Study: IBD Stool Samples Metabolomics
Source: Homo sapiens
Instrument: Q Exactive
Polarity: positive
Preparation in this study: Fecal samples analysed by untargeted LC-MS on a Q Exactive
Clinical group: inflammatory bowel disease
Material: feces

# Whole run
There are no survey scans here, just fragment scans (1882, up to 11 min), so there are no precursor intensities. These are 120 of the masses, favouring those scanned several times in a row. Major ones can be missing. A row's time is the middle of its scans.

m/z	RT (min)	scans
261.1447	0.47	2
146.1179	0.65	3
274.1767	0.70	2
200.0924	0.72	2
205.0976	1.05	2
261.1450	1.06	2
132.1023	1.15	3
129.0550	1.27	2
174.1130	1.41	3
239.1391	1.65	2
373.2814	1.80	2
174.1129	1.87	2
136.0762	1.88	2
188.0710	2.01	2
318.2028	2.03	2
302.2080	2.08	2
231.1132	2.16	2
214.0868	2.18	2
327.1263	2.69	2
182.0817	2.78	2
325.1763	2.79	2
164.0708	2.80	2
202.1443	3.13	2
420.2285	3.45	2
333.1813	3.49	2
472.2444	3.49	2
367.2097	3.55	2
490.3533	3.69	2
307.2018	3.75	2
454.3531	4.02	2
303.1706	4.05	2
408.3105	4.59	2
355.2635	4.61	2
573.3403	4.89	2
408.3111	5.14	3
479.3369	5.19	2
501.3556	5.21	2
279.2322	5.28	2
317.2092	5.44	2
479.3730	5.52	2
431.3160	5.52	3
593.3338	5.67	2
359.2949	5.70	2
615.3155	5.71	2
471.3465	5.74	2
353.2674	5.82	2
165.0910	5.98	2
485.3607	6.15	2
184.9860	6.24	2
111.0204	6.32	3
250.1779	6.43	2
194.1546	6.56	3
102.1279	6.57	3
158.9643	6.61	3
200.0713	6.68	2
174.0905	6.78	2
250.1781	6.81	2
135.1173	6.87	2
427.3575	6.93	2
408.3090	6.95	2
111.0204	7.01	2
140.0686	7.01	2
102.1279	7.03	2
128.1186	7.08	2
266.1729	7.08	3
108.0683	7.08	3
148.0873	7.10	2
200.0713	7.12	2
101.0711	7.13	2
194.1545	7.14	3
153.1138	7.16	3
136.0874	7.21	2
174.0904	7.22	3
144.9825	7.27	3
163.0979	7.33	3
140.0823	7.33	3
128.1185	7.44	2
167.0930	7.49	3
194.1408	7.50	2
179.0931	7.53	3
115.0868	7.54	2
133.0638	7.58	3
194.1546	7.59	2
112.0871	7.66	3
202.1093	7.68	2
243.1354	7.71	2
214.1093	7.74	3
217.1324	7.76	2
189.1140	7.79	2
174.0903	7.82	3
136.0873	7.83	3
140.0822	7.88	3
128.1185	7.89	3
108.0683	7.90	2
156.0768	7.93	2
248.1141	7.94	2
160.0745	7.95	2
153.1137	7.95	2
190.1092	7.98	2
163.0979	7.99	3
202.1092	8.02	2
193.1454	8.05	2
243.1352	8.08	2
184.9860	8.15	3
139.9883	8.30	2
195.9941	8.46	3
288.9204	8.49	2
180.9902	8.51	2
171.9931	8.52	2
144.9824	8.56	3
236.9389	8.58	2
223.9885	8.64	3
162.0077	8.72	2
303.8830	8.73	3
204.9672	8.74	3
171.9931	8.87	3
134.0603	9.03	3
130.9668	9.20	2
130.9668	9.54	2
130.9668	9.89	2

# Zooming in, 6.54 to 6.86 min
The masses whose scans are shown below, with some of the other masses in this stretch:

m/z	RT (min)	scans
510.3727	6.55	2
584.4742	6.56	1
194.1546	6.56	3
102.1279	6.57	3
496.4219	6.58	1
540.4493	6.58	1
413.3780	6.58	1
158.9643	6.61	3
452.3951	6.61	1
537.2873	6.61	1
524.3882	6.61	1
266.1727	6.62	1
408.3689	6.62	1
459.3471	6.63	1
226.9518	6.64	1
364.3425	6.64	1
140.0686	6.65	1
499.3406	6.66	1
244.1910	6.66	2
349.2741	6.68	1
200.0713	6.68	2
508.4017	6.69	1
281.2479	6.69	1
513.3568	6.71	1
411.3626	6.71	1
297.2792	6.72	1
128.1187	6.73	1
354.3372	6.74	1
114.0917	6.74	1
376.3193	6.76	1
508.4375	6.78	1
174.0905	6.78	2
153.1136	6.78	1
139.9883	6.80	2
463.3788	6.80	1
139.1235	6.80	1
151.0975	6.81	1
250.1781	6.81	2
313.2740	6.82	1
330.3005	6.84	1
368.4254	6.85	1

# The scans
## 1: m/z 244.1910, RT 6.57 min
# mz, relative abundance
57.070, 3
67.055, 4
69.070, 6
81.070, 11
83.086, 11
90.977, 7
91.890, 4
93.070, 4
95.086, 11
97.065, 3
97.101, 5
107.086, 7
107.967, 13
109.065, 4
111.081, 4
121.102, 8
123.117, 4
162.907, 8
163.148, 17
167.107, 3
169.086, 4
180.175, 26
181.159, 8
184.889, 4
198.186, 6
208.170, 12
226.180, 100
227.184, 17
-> Assigned ions: 226.180 C13H24NO2+, 180.175 C12H22N+. Ion C13H26NO3+, likely [M+H]+ of C13H25NO3; structure open.
Possible structures for C13H25NO3 [M+H]+ (probability):
- 13-amino-13-oxotridecanoic acid, NC(=O)CCCCCCCCCCCC(=O)O (in silico): 0.21
- none of these: 0.79

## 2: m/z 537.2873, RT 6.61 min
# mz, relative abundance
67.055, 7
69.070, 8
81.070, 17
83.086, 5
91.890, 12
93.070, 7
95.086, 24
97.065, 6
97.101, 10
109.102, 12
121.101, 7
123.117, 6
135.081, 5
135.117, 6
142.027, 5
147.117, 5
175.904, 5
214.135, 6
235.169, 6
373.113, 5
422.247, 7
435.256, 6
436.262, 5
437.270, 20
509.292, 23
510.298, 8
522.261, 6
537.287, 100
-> Tentative composition C33H37N4O3+. A better scan would help confirm this.

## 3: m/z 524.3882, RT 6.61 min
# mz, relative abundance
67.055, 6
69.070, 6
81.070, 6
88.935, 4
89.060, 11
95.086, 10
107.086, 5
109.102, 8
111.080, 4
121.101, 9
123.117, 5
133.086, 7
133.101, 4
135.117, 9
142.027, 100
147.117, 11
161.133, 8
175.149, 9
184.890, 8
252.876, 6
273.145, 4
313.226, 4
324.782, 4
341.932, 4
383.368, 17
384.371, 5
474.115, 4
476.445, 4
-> Level 3: related to the [M+H]+ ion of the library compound, CCC(CCC(C)C1CCC2C3CC=C4CC(OP(=O)(O)OCCN)CCC4(C)C3CCC12C)C(C)C, with -CH2 (-14.0157 Da). Formula C30H54NO4P, [M+H]+. The scaffold is a hypothesis.

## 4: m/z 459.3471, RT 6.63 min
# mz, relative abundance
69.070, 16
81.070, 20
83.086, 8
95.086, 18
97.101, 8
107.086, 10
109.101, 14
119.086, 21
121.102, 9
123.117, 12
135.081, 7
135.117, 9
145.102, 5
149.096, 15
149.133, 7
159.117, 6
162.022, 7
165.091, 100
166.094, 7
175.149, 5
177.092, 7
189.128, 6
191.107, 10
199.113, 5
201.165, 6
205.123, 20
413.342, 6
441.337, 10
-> The ion is C29H47O4+.
Possible structures for C29H46O4 [M+H]+ (probability):
- CC(=CCCC(C)CCCC(C)CCCC1(C)CCc2c(C)c(O)c(C)c(C)c2O1)C(=O)O (in silico): 0.09
- Cc1c(C)c2c(c(C=O)c1O)CCC(C)(C(=O)CCC(C)CCCC(C)CCCC(C)C)O2: 0.06
- none of these: 0.85

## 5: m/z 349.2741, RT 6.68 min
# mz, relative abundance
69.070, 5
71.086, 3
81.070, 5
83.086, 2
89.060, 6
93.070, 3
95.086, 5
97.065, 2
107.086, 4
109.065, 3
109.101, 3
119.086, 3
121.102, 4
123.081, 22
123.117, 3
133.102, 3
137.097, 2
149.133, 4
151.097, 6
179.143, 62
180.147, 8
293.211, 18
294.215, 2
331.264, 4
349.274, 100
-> The ion is C22H37O3+.

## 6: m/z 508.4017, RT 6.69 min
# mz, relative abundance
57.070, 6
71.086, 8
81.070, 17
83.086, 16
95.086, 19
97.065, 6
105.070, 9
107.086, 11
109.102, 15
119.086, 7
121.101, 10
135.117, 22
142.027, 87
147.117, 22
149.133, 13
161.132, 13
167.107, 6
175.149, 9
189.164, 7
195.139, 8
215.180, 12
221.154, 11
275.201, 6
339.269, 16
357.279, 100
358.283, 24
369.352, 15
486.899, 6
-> Tentative composition C30H54NO5+.
Possible structures for C30H50O5 [M+NH4]+ (probability):
- CC(CCC(=O)OC1CCC(O)CC1)C1CCC2C3CCC4CC(O)CCC4(C)C3CC(O)C12C (in silico): 0.09
- CCCCCC(=O)OC1CCC2(C)C(C1)CC(O)C1C2CCC2(C)C(C(C)CCC(=O)O)CCC12: 0.05
- CC(=O)OC1CCC2(C)C(CCC3C2CC(O)C2(C)C(C(C)CCC(=O)OC(C)(C)C)CCC32)C1: 0.03
- none of these: 0.83

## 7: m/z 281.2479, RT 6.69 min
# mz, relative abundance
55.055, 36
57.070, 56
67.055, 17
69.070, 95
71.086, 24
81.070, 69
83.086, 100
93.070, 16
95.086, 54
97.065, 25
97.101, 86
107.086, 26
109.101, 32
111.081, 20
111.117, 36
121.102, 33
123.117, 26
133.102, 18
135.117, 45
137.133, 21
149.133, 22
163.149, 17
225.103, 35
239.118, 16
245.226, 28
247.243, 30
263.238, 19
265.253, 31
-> The ion is C18H33O2+.

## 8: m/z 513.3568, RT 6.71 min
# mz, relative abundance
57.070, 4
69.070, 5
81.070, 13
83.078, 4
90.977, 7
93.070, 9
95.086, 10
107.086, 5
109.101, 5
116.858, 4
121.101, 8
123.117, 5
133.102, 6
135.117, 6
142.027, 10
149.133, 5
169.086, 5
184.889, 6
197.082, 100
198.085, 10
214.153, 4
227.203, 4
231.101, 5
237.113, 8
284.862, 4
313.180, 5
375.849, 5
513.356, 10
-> By mass alone: 135.117 C10H15+, 121.101 C9H13+, 95.086 C7H11+, 93.070 C7H9+, 81.070 C6H9+. Tentative formulas, best first: C32H49O5+, score 0.32.

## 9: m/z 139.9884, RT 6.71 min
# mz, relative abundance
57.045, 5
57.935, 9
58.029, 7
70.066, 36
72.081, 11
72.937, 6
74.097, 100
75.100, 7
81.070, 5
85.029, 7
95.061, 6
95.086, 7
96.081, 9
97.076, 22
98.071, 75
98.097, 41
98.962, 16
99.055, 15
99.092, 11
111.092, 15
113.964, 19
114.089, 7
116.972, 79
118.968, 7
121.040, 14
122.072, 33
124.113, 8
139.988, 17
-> Reads as inorganic or metal-containing ion. A better scan would help confirm this.

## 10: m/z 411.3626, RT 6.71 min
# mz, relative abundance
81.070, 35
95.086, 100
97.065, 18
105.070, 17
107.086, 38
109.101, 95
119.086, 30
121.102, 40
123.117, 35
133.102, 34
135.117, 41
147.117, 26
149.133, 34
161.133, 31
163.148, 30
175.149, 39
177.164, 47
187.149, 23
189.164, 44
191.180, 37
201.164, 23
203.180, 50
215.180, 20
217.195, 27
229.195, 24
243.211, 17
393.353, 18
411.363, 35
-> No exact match. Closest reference: Beta-Boswellic acid, CC1CCC2(C)CCC3(C)C(=CCC4C5(C)CCC(O)C(C)(C(=O)O)C5CCC43C)C2C1C ([M+H-H2O]+ 439.3571), shifted by -27.9949 (-CO). Ion formula C29H47O+. The scaffold is a hypothesis.

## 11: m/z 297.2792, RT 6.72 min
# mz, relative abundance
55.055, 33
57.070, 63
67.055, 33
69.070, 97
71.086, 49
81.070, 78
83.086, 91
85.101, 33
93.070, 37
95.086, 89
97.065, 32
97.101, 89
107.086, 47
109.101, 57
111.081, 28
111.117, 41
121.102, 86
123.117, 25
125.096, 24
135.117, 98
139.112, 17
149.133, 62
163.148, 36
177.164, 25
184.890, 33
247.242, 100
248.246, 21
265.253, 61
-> Precursor loses CH4O to 265.253. A weak lead: FA 18:1 methyl ester, C19H36O2, [M+H]+.

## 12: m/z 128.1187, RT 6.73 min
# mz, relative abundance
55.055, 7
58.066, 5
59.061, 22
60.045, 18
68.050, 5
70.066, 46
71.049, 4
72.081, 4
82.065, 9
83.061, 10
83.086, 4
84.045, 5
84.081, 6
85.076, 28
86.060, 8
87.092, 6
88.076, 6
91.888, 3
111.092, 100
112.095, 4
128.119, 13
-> Assigned ions: 111.092 C6H11N2+, 85.076 C4H9N2+, 70.066 C4H8N+, 59.061 C2H7N2+. The ion is C6H14N3+.
Possible structures for C6H13N3 [M+H]+ (probability):
- 2-(2-methyl-4,5-dihydroimidazol-1-yl)ethanamine, CC1=NCCN1CCN: 0.10
- none of these: 0.90

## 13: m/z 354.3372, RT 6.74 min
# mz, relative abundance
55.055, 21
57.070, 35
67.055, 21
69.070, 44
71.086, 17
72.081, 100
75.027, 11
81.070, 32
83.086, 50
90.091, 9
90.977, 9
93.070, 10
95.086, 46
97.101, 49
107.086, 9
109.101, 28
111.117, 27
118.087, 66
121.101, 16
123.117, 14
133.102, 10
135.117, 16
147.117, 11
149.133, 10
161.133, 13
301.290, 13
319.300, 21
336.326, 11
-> Tentative composition C22H44NO2+.

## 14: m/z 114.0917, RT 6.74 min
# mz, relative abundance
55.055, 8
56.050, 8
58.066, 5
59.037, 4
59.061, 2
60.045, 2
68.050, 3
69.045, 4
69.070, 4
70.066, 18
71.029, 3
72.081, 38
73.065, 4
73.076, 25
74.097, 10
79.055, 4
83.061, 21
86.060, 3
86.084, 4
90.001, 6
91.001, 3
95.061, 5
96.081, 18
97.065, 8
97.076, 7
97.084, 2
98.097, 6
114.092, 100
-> Precursor loses NH3 to 97.065, H2O to 96.081, C2H2O to 72.081, CH3NO to 69.070. Ion C6H12NO+, likely [M+H]+ of C6H11NO; structure open.

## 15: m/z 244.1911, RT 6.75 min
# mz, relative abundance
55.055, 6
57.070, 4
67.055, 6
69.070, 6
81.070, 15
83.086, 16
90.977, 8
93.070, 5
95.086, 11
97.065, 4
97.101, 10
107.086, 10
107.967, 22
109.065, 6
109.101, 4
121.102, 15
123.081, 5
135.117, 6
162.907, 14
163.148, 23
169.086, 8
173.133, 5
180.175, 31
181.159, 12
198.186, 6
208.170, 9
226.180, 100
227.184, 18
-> Ion C13H26NO3+, likely [M+H]+ of C13H25NO3; structure open. Likely class: Fatty Acyls.
Possible structures for C13H25NO3 [M+H]+ (probability):
- 13-amino-13-oxotridecanoic acid, NC(=O)CCCCCCCCCCCC(=O)O (in silico): 0.21
- none of these: 0.79

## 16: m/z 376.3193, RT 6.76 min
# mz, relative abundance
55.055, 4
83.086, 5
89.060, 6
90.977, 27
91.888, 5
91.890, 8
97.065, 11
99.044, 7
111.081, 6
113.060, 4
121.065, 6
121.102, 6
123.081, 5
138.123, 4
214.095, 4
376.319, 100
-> Tentative composition C22H43NNaO2+. Another ion of the same compound would help confirm this.

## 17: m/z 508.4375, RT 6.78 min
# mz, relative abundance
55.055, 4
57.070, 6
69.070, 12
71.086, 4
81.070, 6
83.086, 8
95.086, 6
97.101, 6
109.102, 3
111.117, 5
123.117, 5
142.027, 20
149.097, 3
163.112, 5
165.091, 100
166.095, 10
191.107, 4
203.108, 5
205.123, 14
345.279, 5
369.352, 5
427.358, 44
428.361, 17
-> Fragments: 427.358 C29H47O2+, 165.091 C10H13O2+. Tentative composition C31H58NO4+.

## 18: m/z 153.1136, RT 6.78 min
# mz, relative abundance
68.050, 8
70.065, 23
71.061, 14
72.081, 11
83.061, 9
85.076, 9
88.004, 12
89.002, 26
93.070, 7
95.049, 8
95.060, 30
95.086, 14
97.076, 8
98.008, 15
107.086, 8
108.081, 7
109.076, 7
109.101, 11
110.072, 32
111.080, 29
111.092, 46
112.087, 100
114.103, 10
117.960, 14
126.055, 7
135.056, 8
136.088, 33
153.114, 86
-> The ion is C7H13N4+.

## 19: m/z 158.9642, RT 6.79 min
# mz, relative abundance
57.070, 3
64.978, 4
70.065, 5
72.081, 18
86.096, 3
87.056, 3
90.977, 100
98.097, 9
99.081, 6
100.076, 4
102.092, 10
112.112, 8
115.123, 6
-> No annotation.

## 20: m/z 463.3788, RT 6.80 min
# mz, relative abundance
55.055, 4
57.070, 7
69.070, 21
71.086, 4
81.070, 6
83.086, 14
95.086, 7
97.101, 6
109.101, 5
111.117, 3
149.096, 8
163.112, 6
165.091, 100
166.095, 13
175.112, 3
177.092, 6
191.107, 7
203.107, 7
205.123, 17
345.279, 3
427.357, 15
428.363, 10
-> Precursor loses 2 H2O to 427.357. [M+H]+ of C29H50O4; a weak lead is Cc1c(C)c2c(c(C)c1O)CCC(C)(CCCC(C)CCCC(C)(O)CCCC(C)(C)O)O2 or something close to it. Likely class: Prenol lipids.
Possible structures for C29H50O4 [M+H]+ (probability):
- Cc1c(C)c2c(c(C)c1O)CCC(C)(CCCC(C)CCCC(C)(O)CCCC(C)(C)O)O2: 0.15
- Cc1c(C)c2c(c(C)c1O)CCC(C)(CCCC(C)CC(O)CC(C)CCCC(C)(C)O)O2: 0.05
- none of these: 0.80

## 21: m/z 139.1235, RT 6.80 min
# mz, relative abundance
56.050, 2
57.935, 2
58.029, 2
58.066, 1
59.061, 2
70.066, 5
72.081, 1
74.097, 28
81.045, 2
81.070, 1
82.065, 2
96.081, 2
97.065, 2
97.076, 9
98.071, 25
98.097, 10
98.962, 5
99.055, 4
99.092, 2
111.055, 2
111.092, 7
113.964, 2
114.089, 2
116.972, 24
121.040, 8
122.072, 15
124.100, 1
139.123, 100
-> Precursor loses C2H4 to 111.092, C3H6 to 97.076. Tentative composition C8H15N2+. This spectrum alone may not be enough to confirm it.

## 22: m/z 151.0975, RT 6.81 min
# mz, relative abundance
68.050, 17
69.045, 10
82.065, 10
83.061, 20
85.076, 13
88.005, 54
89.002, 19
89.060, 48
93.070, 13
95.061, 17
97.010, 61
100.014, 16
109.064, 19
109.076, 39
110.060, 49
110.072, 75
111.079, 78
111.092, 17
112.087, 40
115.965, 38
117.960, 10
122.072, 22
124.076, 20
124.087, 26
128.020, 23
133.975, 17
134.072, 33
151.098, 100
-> Precursor loses NH3 to 134.072, HCN to 124.087. Tentative composition C7H11N4+. A better scan would help confirm this.

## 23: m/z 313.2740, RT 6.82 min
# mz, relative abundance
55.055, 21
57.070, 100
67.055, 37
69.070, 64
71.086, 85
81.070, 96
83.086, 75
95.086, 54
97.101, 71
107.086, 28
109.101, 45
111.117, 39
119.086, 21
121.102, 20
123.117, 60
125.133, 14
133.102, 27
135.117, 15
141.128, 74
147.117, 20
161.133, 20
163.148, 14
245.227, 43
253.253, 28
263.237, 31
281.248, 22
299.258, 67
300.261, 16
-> The ion is C19H37O3+. Likely class: Fatty Acyls.

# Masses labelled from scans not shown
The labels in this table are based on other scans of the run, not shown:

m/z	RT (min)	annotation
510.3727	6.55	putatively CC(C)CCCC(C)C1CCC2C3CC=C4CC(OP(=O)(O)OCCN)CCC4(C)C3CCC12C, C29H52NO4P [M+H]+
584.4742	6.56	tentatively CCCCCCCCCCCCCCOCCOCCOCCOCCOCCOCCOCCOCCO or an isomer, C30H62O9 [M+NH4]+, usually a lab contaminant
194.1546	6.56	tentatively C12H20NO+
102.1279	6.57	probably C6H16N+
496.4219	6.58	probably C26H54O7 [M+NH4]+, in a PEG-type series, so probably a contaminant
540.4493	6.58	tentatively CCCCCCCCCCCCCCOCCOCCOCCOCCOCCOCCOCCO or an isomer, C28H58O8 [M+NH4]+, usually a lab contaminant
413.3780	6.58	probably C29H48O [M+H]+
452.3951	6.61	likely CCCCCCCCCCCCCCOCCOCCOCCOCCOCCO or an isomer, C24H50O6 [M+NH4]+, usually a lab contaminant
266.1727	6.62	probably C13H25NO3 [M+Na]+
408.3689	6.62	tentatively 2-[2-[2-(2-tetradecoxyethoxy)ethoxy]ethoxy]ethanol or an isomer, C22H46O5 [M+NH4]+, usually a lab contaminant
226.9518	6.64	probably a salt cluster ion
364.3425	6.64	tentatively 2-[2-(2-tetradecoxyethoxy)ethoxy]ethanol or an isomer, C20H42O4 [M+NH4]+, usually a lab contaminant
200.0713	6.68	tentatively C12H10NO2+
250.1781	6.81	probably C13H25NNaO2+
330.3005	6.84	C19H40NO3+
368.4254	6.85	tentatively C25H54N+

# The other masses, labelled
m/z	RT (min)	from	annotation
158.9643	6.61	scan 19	unassigned
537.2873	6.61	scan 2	tentatively C33H37N4O3+
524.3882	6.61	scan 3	probably C30H54NO4P [M+H]+
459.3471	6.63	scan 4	C29H47O4+
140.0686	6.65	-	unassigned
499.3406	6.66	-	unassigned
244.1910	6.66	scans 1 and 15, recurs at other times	probably C13H25NO3 [M+H]+ (perhaps background, or a peak's tail)
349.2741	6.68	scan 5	C22H37O3+
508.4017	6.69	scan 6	tentatively C30H54NO5+
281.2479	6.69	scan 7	C18H33O2+
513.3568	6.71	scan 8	unassigned
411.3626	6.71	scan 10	C29H47O+
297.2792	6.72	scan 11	tentatively FA 18:1 methyl ester, C19H36O2 [M+H]+
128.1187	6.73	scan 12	C6H14N3+
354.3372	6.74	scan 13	tentatively C22H44NO2+
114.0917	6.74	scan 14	probably C6H11NO [M+H]+
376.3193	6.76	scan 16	tentatively C22H43NNaO2+
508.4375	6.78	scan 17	tentatively C31H58NO4+
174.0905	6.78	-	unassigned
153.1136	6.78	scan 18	C7H13N4+
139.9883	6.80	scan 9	probably an inorganic or metal-containing ion
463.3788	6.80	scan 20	tentatively Cc1c(C)c2c(c(C)c1O)CCC(C)(CCCC(C)CCCC(C)(O)CCCC(C)(C)O)O2 or an isomer, C29H50O4 [M+H]+
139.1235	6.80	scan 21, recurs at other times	tentatively C8H15N2+ (perhaps background, or a peak's tail)
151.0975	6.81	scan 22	tentatively C7H11N4+
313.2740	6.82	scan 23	C19H37O3+